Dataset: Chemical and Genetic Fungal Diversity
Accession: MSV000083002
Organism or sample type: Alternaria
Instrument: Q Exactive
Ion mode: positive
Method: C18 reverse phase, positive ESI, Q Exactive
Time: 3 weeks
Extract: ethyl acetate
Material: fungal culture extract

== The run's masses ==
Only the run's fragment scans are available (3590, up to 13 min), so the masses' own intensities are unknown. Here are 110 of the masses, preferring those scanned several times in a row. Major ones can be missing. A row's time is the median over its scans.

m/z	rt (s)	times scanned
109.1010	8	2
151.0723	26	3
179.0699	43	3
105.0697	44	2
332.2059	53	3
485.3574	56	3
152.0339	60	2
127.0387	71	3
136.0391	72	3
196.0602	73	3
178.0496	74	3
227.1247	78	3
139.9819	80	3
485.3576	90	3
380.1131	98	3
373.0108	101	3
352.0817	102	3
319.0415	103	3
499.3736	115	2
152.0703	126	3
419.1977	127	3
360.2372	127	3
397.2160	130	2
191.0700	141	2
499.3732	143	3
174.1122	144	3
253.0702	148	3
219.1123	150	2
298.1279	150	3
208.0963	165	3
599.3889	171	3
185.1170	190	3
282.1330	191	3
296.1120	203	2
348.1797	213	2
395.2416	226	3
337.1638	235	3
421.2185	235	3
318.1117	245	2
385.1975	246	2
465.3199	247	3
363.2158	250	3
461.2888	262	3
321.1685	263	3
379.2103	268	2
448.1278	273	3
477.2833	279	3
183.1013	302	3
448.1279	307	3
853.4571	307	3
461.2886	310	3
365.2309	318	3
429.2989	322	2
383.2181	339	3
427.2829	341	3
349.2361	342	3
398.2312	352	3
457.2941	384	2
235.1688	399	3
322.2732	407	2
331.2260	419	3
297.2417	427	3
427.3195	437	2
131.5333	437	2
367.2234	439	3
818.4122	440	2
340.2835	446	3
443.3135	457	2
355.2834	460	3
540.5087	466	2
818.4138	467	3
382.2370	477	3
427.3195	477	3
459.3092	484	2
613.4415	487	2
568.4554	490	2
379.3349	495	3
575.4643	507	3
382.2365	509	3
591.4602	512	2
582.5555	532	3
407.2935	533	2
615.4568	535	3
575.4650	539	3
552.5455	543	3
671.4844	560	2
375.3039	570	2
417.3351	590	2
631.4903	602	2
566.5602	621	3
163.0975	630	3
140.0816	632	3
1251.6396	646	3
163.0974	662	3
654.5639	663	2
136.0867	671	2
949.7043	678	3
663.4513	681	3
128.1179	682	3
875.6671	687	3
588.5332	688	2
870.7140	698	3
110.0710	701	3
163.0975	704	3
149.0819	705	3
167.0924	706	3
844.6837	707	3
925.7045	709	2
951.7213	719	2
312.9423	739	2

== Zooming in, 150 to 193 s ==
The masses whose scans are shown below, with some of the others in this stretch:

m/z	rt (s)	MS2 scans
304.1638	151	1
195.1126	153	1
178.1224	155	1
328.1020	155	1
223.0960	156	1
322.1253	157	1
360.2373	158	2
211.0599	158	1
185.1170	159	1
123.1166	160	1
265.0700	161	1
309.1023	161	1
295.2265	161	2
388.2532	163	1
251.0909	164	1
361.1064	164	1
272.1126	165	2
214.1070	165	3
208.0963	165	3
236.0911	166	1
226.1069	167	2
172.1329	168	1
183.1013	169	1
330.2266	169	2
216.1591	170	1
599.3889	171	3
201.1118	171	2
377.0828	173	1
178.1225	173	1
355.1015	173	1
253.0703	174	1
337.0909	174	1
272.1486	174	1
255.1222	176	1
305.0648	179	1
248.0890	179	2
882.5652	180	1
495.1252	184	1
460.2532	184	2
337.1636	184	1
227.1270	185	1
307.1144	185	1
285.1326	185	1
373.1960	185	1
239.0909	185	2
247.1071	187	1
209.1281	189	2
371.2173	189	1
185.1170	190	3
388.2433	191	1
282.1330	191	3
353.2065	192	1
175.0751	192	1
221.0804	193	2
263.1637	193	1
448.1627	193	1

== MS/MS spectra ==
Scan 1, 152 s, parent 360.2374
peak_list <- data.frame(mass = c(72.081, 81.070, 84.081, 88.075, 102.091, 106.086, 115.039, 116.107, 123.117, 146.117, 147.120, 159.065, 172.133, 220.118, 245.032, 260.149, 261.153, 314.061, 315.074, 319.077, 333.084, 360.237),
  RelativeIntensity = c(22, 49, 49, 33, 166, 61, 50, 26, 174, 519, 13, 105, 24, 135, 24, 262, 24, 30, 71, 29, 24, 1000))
Ion C18H34NO6+, likely [M+H]+ of C18H33NO6; structure open.
Possible structures for C18H33NO6 [M+H]+ (probability): COC(=O)CCC(=O)OCCOCCN1C(C)(C)CC(O)CC1(C)C (in silico) 0.13; COC(=O)CCC(=O)OC1CC(C)(C)N(OCC(C)(C)O)C(C)(C)C1 0.07; other 0.80
Peak formulas, by exact mass: 360.237 precursor; 260.149 C12H22NO5+; 220.118 C9H18NO5+; 172.133 C9H18NO2+; 159.065 C7H11O4+; 146.117 C7H16NO2+; 123.117 C9H15+; 116.107 C6H14NO+; 115.039 C5H7O3+; 106.086 C4H12NO2+; 102.091 C5H12NO+; 88.075 C4H10NO+; 84.081 C5H10N+; 81.070 C6H9+; 72.081 C4H10N+

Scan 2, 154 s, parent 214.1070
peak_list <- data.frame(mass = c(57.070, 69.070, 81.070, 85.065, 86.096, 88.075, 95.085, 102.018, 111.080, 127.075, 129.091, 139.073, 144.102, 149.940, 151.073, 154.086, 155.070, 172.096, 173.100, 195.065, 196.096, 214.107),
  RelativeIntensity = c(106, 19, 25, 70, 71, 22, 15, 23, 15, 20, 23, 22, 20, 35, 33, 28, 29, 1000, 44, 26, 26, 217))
Composition C10H16NO4+; not identified further.
Peak formulas, by exact mass: 214.107 precursor; 172.096 C8H14NO3+ (loss of C2H2O); 86.096 C5H12N+; 85.065 C5H9O+; 57.070 C4H9+

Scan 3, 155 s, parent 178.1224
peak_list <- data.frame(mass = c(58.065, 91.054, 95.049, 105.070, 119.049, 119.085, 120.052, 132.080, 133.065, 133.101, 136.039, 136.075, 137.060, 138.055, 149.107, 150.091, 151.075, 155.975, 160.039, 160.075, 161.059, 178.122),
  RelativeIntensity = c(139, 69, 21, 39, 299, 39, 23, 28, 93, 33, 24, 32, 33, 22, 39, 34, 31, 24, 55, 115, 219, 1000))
Composition C11H16NO+; not identified further.
Possible structures for C11H16NO [M]+ (probability): (2-formylphenyl)methyl-trimethylazanium, C[N+](C)(C)Cc1ccccc1C=O 0.25; trimethyl(phenacyl)azanium, C[N+](C)(C)CC(=O)c1ccccc1 0.04; (3-formylphenyl)methyl-trimethylazanium, C[N+](C)(C)Cc1cccc(C=O)c1 0.03; other 0.68
Peak formulas, by exact mass: 178.122 precursor; 150.091 C9H12NO+ (loss of C2H4); 136.075 C8H10NO+ (loss of C3H6); 133.101 C10H13+ (loss of CH3NO); 133.065 C9H9O+ (loss of C2H7N); 132.080 C9H10N+ (loss of C2H6O); 119.085 C9H11+ (loss of C2H5NO); 119.049 C8H7O+ (loss of C3H9N); 105.070 C8H9+ (loss of C3H7NO); 95.049 C6H7O+ (loss of C5H9N); 91.054 C7H7+ (loss of C4H9NO); 58.065 C3H8N+

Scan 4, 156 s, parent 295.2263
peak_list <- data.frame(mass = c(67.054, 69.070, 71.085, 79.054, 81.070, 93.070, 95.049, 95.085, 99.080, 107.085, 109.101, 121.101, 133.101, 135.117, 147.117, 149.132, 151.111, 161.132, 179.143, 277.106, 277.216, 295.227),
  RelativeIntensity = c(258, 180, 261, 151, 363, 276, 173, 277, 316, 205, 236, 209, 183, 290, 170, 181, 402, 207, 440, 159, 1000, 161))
FA 18:3;O, C18H30O3, [M+H]+ (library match). The places of the oxygens and of any double bond are not determined. Belongs to fatty acid.
Peak formulas, by exact mass: 295.227 precursor; 277.216 C18H29O2+ (loss of H2O); 179.143 C12H19O+; 161.132 C12H17+; 151.111 C10H15O+; 149.132 C11H17+; 147.117 C11H15+; 135.117 C10H15+; 133.101 C10H13+; 109.101 C8H13+; 107.085 C8H11+; 99.080 C6H11O+; 95.085 C7H11+; 95.049 C6H7O+; 93.070 C7H9+; 81.070 C6H9+; 79.054 C6H7+; 71.085 C5H11+; 69.070 C5H9+; 67.054 C5H7+

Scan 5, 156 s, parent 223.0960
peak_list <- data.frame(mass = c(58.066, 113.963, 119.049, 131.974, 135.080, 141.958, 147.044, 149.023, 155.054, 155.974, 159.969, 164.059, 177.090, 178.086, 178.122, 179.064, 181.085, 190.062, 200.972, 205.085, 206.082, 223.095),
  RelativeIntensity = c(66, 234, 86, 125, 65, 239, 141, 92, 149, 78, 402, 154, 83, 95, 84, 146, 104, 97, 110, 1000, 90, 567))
Ion C12H15O4+, likely [M+H]+ of C12H14O4; structure open.

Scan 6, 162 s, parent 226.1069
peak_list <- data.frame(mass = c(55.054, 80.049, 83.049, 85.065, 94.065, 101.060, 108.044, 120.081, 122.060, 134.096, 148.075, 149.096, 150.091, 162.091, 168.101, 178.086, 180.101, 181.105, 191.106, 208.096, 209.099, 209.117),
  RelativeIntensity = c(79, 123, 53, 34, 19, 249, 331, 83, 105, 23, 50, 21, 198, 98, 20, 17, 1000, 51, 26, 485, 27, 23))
Ion C11H16NO4+, likely [M+H]+ of C11H15NO4; structure open.
Possible structures for C11H15NO4 [M+H]+ (probability): 5-[2-formyl-5-(hydroxymethyl)pyrrol-1-yl]pentanoic acid, O=Cc1ccc(CO)n1CCCCC(=O)O (in silico) 0.11; other 0.89
Peak formulas, by exact mass: 208.096 C11H14NO3+ (loss of H2O); 180.101 C10H14NO2+ (loss of CH2O2); 162.091 C10H12NO+ (loss of CH2O2 + H2O); 150.091 C9H12NO+ (loss of C2H4O3); 148.075 C9H10NO+ (loss of C2H6O3); 122.060 C7H8NO+; 120.081 C8H10N+; 108.044 C6H6NO+; 101.060 C5H9O2+; 83.049 C5H7O+; 80.049 C5H6N+; 55.054 C4H7+

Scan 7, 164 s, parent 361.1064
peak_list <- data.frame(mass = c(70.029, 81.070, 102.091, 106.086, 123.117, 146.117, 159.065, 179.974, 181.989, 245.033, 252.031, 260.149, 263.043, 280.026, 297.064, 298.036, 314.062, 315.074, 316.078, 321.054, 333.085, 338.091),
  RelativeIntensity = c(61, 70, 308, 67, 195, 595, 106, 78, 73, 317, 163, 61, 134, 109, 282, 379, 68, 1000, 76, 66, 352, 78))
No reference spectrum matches. Formula: undetermined. By mass alone: 159.065 C7H11O4+, 146.117 C7H16NO2+, 123.117 C9H15+, 106.086 C4H12NO2+, 102.091 C5H12NO+, 81.070 C6H9+, 70.029 C3H4NO+.

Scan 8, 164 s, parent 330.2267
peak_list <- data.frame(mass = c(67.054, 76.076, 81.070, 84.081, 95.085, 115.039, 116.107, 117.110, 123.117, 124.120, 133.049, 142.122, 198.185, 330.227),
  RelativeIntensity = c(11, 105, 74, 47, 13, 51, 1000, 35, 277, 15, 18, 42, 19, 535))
Ion C17H32NO5+, likely [M+H]+ of C17H31NO5; structure open. Likely class: Fatty Acyls.
Possible structures for C17H31NO5 [M+H]+ (probability): COCCN1C(C)(C)CC(OC(=O)CCCC(=O)O)CC1(C)C (in silico) 0.09; COCCN1C(C)(C)CC(OC(=O)CCC(=O)OC)CC1(C)C (in silico) 0.06; other 0.85
Peak formulas, by exact mass: 330.227 precursor; 142.122 C8H16NO+; 123.117 C9H15+; 116.107 C6H14NO+; 115.039 C5H7O3+; 84.081 C5H10N+; 81.070 C6H9+; 76.076 C3H10NO+

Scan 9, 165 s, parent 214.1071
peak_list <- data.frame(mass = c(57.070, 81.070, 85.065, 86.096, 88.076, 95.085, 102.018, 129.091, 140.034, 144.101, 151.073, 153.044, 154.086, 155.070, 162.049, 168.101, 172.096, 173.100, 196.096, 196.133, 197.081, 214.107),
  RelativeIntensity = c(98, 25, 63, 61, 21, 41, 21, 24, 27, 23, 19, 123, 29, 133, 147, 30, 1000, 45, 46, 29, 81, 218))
Composition C10H16NO4+; not identified further.
Peak formulas, by exact mass: 214.107 precursor; 197.081 C10H13O4+ (loss of NH3); 196.096 C10H14NO3+ (loss of H2O); 172.096 C8H14NO3+ (loss of C2H2O); 155.070 C8H11O3+ (loss of C2H5NO); 95.085 C7H11+; 86.096 C5H12N+; 85.065 C5H9O+; 57.070 C4H9+

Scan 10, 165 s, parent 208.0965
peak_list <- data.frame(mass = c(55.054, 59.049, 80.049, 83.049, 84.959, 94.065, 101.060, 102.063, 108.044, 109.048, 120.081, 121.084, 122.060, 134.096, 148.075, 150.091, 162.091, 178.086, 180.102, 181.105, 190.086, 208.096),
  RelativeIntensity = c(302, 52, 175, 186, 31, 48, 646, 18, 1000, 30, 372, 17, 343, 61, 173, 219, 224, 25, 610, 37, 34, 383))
Elutes with scan 6, and together they fit one molecule, C11H15NO4, as [M+H]+ there and [M+H-H2O]+ here. That would make the ion C11H14NO3+.
Peak formulas, by exact mass: 208.096 precursor; 180.102 C10H14NO2+ (loss of CO); 162.091 C10H12NO+ (loss of CH2O2); 150.091 C9H12NO+ (loss of C2H2O2); 148.075 C9H10NO+ (loss of C2H4O2); 134.096 C9H12N+ (loss of C2H2O3); 122.060 C7H8NO+ (loss of C4H6O2); 120.081 C8H10N+ (loss of C3H4O3); 108.044 C6H6NO+; 101.060 C5H9O2+; 94.065 C6H8N+; 83.049 C5H7O+; 80.049 C5H6N+; 59.049 C3H7O+; 55.054 C4H7+

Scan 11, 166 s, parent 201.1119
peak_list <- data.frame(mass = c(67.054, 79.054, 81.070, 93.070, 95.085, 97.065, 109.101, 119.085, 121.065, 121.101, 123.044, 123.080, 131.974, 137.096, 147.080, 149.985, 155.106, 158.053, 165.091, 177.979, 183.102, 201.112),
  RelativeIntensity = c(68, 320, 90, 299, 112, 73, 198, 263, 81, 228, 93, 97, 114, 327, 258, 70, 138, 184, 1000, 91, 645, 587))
Composition C10H17O4+; not identified further.
Peak formulas, by exact mass: 201.112 precursor; 183.102 C10H15O3+ (loss of H2O); 165.091 C10H13O2+ (loss of 2 H2O); 155.106 C9H15O2+ (loss of CH2O2); 147.080 C10H11O+ (loss of 3 H2O); 137.096 C9H13O+ (loss of CH2O2 + H2O); 123.080 C8H11O+ (loss of C2H6O3); 123.044 C7H7O2+; 121.065 C8H9O+; 119.085 C9H11+; 109.101 C8H13+ (loss of C2H4O4); 97.065 C6H9O+; 95.085 C7H11+; 93.070 C7H9+; 81.070 C6H9+; 79.054 C6H7+; 67.054 C5H7+

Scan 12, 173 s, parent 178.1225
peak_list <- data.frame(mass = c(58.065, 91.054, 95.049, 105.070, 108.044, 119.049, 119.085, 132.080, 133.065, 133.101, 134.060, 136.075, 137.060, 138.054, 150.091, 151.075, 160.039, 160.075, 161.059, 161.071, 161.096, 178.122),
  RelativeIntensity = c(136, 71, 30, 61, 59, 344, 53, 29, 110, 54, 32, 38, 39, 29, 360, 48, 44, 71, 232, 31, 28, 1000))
Composition C11H16NO+; not identified further.
Possible structures for C11H16NO [M]+ (probability): (2-formylphenyl)methyl-trimethylazanium, C[N+](C)(C)Cc1ccccc1C=O 0.25; trimethyl(phenacyl)azanium, C[N+](C)(C)CC(=O)c1ccccc1 0.04; (3-formylphenyl)methyl-trimethylazanium, C[N+](C)(C)Cc1cccc(C=O)c1 0.03; other 0.68
Peak formulas, by exact mass: 178.122 precursor; 161.096 C11H13O+ (loss of NH3); 150.091 C9H12NO+ (loss of C2H4); 136.075 C8H10NO+ (loss of C3H6); 134.060 C8H8NO+ (loss of C3H8); 133.101 C10H13+ (loss of CH3NO); 133.065 C9H9O+ (loss of C2H7N); 132.080 C9H10N+ (loss of C2H6O); 119.085 C9H11+ (loss of C2H5NO); 119.049 C8H7O+ (loss of C3H9N); 108.044 C6H6NO+ (loss of C5H10); 105.070 C8H9+ (loss of C3H7NO); 95.049 C6H7O+ (loss of C5H9N); 91.054 C7H7+ (loss of C4H9NO); 58.065 C3H8N+

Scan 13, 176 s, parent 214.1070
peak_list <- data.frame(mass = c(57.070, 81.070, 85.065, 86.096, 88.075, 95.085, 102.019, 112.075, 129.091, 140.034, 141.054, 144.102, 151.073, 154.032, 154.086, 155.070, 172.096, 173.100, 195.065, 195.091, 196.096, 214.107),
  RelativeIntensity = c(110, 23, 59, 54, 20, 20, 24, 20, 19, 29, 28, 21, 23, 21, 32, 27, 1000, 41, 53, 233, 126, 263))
Composition C10H16NO4+; not identified further.
Peak formulas, by exact mass: 214.107 precursor; 196.096 C10H14NO3+ (loss of H2O); 172.096 C8H14NO3+ (loss of C2H2O); 86.096 C5H12N+; 85.065 C5H9O+; 57.070 C4H9+

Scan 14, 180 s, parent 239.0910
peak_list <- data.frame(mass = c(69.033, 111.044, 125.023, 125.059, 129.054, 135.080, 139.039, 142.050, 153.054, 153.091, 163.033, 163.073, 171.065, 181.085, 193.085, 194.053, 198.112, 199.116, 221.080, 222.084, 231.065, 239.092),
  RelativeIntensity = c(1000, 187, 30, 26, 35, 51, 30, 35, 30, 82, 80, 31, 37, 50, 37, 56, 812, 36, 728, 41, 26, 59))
Ion C12H15O5+, likely [M+H]+ of C12H14O5; structure open.
Possible structures for C12H14O5 [M+H]+ (probability): Radicinol, CC=Cc1cc2c(c(=O)o1)C(O)C(O)C(C)O2 0.20; CC=Cc1cc2c(c(=O)o1)C(O)C(C(C)O)O2 0.13; other 0.67
Peak formulas, by exact mass: 239.092 precursor; 221.080 C12H13O4+ (loss of H2O); 181.085 C10H13O3+ (loss of C2H2O2); 153.091 C9H13O2+ (loss of C3H2O3); 135.080 C9H11O+; 111.044 C6H7O2+; 69.033 C4H5O+

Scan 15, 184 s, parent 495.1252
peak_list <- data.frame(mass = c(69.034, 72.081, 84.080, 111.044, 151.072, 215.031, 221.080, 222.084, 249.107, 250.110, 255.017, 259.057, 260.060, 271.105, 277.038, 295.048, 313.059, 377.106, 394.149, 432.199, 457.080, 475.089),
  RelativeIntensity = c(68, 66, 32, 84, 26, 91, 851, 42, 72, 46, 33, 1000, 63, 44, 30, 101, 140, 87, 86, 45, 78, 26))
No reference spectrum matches. Formula: undetermined. By mass alone: 111.044 C6H7O2+, 72.081 C4H10N+, 69.034 C4H5O+.

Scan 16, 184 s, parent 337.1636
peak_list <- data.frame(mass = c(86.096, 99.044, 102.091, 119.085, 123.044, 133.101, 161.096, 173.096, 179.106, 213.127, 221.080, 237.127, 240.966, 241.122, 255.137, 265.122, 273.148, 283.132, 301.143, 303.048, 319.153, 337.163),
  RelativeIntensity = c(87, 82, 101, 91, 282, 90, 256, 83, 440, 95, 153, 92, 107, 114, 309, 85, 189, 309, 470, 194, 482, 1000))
Ion C18H25O6+; neutral C18H24O6, RDBE 7; structure open.
Peak formulas, by exact mass: 337.163 precursor; 319.153 C18H23O5+ (loss of H2O); 301.143 C18H21O4+ (loss of 2 H2O); 283.132 C18H19O3+ (loss of 3 H2O); 273.148 C17H21O3+ (loss of CH2O2 + H2O); 265.122 C18H17O2+; 255.137 C17H19O2+; 241.122 C16H17O2+; 237.127 C17H17O+; 221.080 C12H13O4+; 213.127 C15H17O+; 179.106 C11H15O2+; 173.096 C12H13O+; 161.096 C11H13O+; 133.101 C10H13+; 123.044 C7H7O2+; 119.085 C9H11+; 99.044 C5H7O2+

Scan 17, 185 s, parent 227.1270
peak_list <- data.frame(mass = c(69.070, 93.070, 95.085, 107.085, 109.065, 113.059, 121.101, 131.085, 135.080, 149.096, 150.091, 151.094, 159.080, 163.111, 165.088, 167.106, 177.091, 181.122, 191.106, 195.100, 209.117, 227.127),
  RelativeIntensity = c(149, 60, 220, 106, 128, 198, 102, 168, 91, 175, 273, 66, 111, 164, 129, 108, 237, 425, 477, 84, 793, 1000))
Ion C12H19O4+, likely [M+H]+ of C12H18O4; structure open.
Peak formulas, by exact mass: 227.127 precursor; 209.117 C12H17O3+ (loss of H2O); 195.100 C11H15O3+ (loss of CH4O); 191.106 C12H15O2+ (loss of 2 H2O); 181.122 C11H17O2+ (loss of CH2O2); 177.091 C11H13O2+; 167.106 C10H15O2+ (loss of C2H4O2); 163.111 C11H15O+ (loss of CH2O2 + H2O); 159.080 C11H11O+; 149.096 C10H13O+ (loss of C2H6O3); 135.080 C9H11O+ (loss of C3H8O3); 131.085 C10H11+; 113.059 C6H9O2+; 109.065 C7H9O+; 107.085 C8H11+; 95.085 C7H11+; 93.070 C7H9+; 69.070 C5H9+

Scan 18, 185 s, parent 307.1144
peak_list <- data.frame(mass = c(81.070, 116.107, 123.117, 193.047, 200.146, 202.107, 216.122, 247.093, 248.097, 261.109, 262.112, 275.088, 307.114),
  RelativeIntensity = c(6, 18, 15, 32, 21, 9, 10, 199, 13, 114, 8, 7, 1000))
Ion C14H20NaO6+, likely [M+Na]+ of C14H20O6; structure open.
Peak formulas, by exact mass: 307.114 precursor; 261.109 C13H18NaO4+ (loss of CH2O2); 247.093 C12H16NaO4+ (loss of C2H4O2); 193.047 C8H10NaO4+; 123.117 C9H15+

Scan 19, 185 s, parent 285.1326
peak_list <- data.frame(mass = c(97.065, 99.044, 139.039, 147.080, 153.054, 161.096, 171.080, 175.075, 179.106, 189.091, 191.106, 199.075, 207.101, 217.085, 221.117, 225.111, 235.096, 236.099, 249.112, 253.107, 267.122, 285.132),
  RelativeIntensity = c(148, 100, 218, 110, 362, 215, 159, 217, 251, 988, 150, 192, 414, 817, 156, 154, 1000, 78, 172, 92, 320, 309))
Elutes with scan 18, and together they fit one molecule, C14H20O6, as [M+Na]+ there and [M+H]+ here. The ion is then C14H21O6+.
Peak formulas, by exact mass: 285.132 precursor; 267.122 C14H19O5+ (loss of H2O); 253.107 C13H17O5+ (loss of CH4O); 249.112 C14H17O4+ (loss of 2 H2O); 235.096 C13H15O4+; 225.111 C12H17O4+ (loss of C2H4O2); 221.117 C13H17O3+ (loss of CH2O2 + H2O); 217.085 C13H13O3+; 207.101 C12H15O3+ (loss of C2H6O3); 199.075 C13H11O2+; 191.106 C12H15O2+ (loss of C2H6O4); 189.091 C12H13O2+; 179.106 C11H15O2+; 175.075 C11H11O2+; 171.080 C12H11O+; 161.096 C11H13O+; 153.054 C8H9O3+; 147.080 C10H11O+; 139.039 C7H7O3+; 99.044 C5H7O2+; 97.065 C6H9O+

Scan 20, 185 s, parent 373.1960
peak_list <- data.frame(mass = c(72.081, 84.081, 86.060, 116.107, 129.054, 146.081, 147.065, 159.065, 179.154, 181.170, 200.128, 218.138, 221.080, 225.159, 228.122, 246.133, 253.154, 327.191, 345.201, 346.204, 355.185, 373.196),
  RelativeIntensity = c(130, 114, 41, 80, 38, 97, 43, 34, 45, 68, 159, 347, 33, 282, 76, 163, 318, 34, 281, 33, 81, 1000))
Ion C17H29N2O7+, likely [M+H]+ of C17H28N2O7; structure open.
Peak formulas, by exact mass: 373.196 precursor; 355.185 C17H27N2O6+ (loss of H2O); 345.201 C16H29N2O6+ (loss of CO); 327.191 C16H27N2O5+ (loss of CH2O2); 253.154 C13H21N2O3+; 246.133 C11H20NO5+; 228.122 C11H18NO4+; 225.159 C12H21N2O2+; 218.138 C10H20NO4+; 200.128 C10H18NO3+; 181.170 C11H21N2+; 179.154 C11H19N2+; 159.065 C7H11O4+; 147.065 C6H11O4+; 146.081 C6H12NO3+; 129.054 C6H9O3+; 116.107 C6H14NO+; 86.060 C4H8NO+; 84.081 C5H10N+; 72.081 C4H10N+

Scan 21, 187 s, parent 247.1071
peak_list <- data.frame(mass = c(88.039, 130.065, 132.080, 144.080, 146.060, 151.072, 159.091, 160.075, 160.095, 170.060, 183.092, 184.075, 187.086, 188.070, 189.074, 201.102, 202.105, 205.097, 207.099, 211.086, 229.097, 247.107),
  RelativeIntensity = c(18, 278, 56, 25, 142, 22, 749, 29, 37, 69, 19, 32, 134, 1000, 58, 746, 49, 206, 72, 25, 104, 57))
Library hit: N-Acetyltryptophan; C13H14N2O3; [M+H]+; CC(O)=NC(Cc1c[nH]c2ccccc12)C(=O)O.
Peak formulas, by exact mass: 247.107 precursor; 229.097 C13H13N2O2+ (loss of H2O); 211.086 C13H11N2O+ (loss of 2 H2O); 205.097 C11H13N2O2+ (loss of C2H2O); 201.102 C12H13N2O+ (loss of CH2O2); 188.070 C11H10NO2+ (*C(Cc1c[nH]c2ccccc12)C(=O)O); 187.086 C11H11N2O+ (loss of C2H4O2); 184.075 C12H10NO+ (loss of CH5NO2); 183.092 C12H11N2+ (loss of CH2O2 + H2O); 170.060 C11H8NO+ (loss of C2H7NO2); 160.075 C10H10NO+ (loss of C3H5NO2); 159.091 C10H11N2+ tryptophan immonium; 146.060 C9H8NO+; 144.080 C10H10N+; 132.080 C9H10N+ (*Cc1c[nH]c2ccccc12); 130.065 C9H8N+ indolylmethyl (quinolinium); 88.039 C3H6NO2+

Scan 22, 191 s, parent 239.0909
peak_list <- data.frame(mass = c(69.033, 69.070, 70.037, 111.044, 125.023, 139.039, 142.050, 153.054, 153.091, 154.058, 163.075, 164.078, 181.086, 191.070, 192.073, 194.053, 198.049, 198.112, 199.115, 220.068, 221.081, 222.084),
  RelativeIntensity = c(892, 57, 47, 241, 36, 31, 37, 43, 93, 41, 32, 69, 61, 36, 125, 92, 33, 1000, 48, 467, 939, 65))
Ion C12H15O5+, likely [M+H]+ of C12H14O5; structure open.
Possible structures for C12H14O5 [M+H]+ (probability): Radicinol, CC=Cc1cc2c(c(=O)o1)C(O)C(O)C(C)O2 0.20; CC=Cc1cc2c(c(=O)o1)C(O)C(C(C)O)O2 0.13; other 0.67
Peak formulas, by exact mass: 221.081 C12H13O4+ (loss of H2O); 181.086 C10H13O3+ (loss of C2H2O2); 153.091 C9H13O2+ (loss of C3H2O3); 153.054 C8H9O3+ (loss of C4H6O2); 111.044 C6H7O2+; 69.070 C5H9+; 69.033 C4H5O+

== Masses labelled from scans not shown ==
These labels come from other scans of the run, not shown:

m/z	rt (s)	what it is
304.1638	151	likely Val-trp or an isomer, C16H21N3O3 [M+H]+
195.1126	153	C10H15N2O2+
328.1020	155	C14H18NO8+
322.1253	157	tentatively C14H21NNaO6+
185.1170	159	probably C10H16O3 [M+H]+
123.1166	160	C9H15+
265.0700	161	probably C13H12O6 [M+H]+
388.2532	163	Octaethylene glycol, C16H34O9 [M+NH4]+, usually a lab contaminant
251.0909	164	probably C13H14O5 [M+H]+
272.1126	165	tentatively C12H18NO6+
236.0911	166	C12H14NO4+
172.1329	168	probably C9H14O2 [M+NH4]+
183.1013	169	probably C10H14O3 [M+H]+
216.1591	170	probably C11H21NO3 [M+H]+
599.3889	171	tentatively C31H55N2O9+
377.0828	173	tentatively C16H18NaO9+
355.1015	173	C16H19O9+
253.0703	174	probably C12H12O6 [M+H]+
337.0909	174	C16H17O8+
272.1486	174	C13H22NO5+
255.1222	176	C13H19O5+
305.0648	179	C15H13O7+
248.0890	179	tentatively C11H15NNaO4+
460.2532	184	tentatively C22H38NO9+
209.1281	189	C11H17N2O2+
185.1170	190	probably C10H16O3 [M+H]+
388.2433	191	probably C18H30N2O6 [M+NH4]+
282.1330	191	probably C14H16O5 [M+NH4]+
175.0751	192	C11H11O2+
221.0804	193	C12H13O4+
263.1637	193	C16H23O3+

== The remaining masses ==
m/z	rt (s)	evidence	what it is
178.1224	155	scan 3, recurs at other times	C11H16NO+ (perhaps background, or a peak's tail)
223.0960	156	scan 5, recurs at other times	probably C12H14O4 [M+H]+ (perhaps background, or a peak's tail)
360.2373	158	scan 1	probably C18H33NO6 [M+H]+
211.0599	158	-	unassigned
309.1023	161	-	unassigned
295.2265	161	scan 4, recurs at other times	putatively FA 18:3;O, C18H30O3 [M+H]+ (perhaps background, or a peak's tail)
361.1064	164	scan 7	unassigned
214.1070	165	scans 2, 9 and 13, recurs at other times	C10H16NO4+ (perhaps background, or a peak's tail)
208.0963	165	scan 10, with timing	probably [M+H-H2O]+ of the molecule that gives 226.1069 (C11H15NO4)
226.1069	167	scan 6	probably C11H15NO4 [M+H]+
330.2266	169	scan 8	probably C17H31NO5 [M+H]+
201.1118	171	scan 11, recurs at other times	C10H17O4+ (perhaps background, or a peak's tail)
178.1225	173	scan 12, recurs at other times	C11H16NO+ (perhaps background, or a peak's tail)
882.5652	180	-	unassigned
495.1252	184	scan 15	unassigned
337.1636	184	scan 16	C18H25O6+
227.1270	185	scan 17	probably C12H18O4 [M+H]+
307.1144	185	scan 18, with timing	probably [M+Na]+ of the molecule that gives 285.1326 (C14H20O6)
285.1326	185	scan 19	probably C14H20O6 [M+H]+
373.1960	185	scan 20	probably C17H28N2O7 [M+H]+
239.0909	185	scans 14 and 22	probably C12H14O5 [M+H]+
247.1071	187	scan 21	putatively N-Acetyltryptophan, C13H14N2O3 [M+H]+
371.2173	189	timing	probably [M+H]+ of the molecule that gives 388.2433 (C18H30N2O6)
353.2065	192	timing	probably [M+H-H2O]+ of the molecule that gives 388.2433 (C18H30N2O6)
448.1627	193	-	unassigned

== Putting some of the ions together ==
- At 167 s, 2 masses probably come from one molecule, C11H15NO4: 226.1069 [M+H]+ and 208.0963 [M+H-H2O]+.
- At 185 s, 2 masses probably come from one molecule, C14H20O6: 285.1326 [M+H]+ and 307.1144 [M+Na]+.
- At 191 s, 3 masses probably come from one molecule, C18H30N2O6: 388.2433 [M+NH4]+, 371.2173 [M+H]+ and 353.2065 [M+H-H2O]+.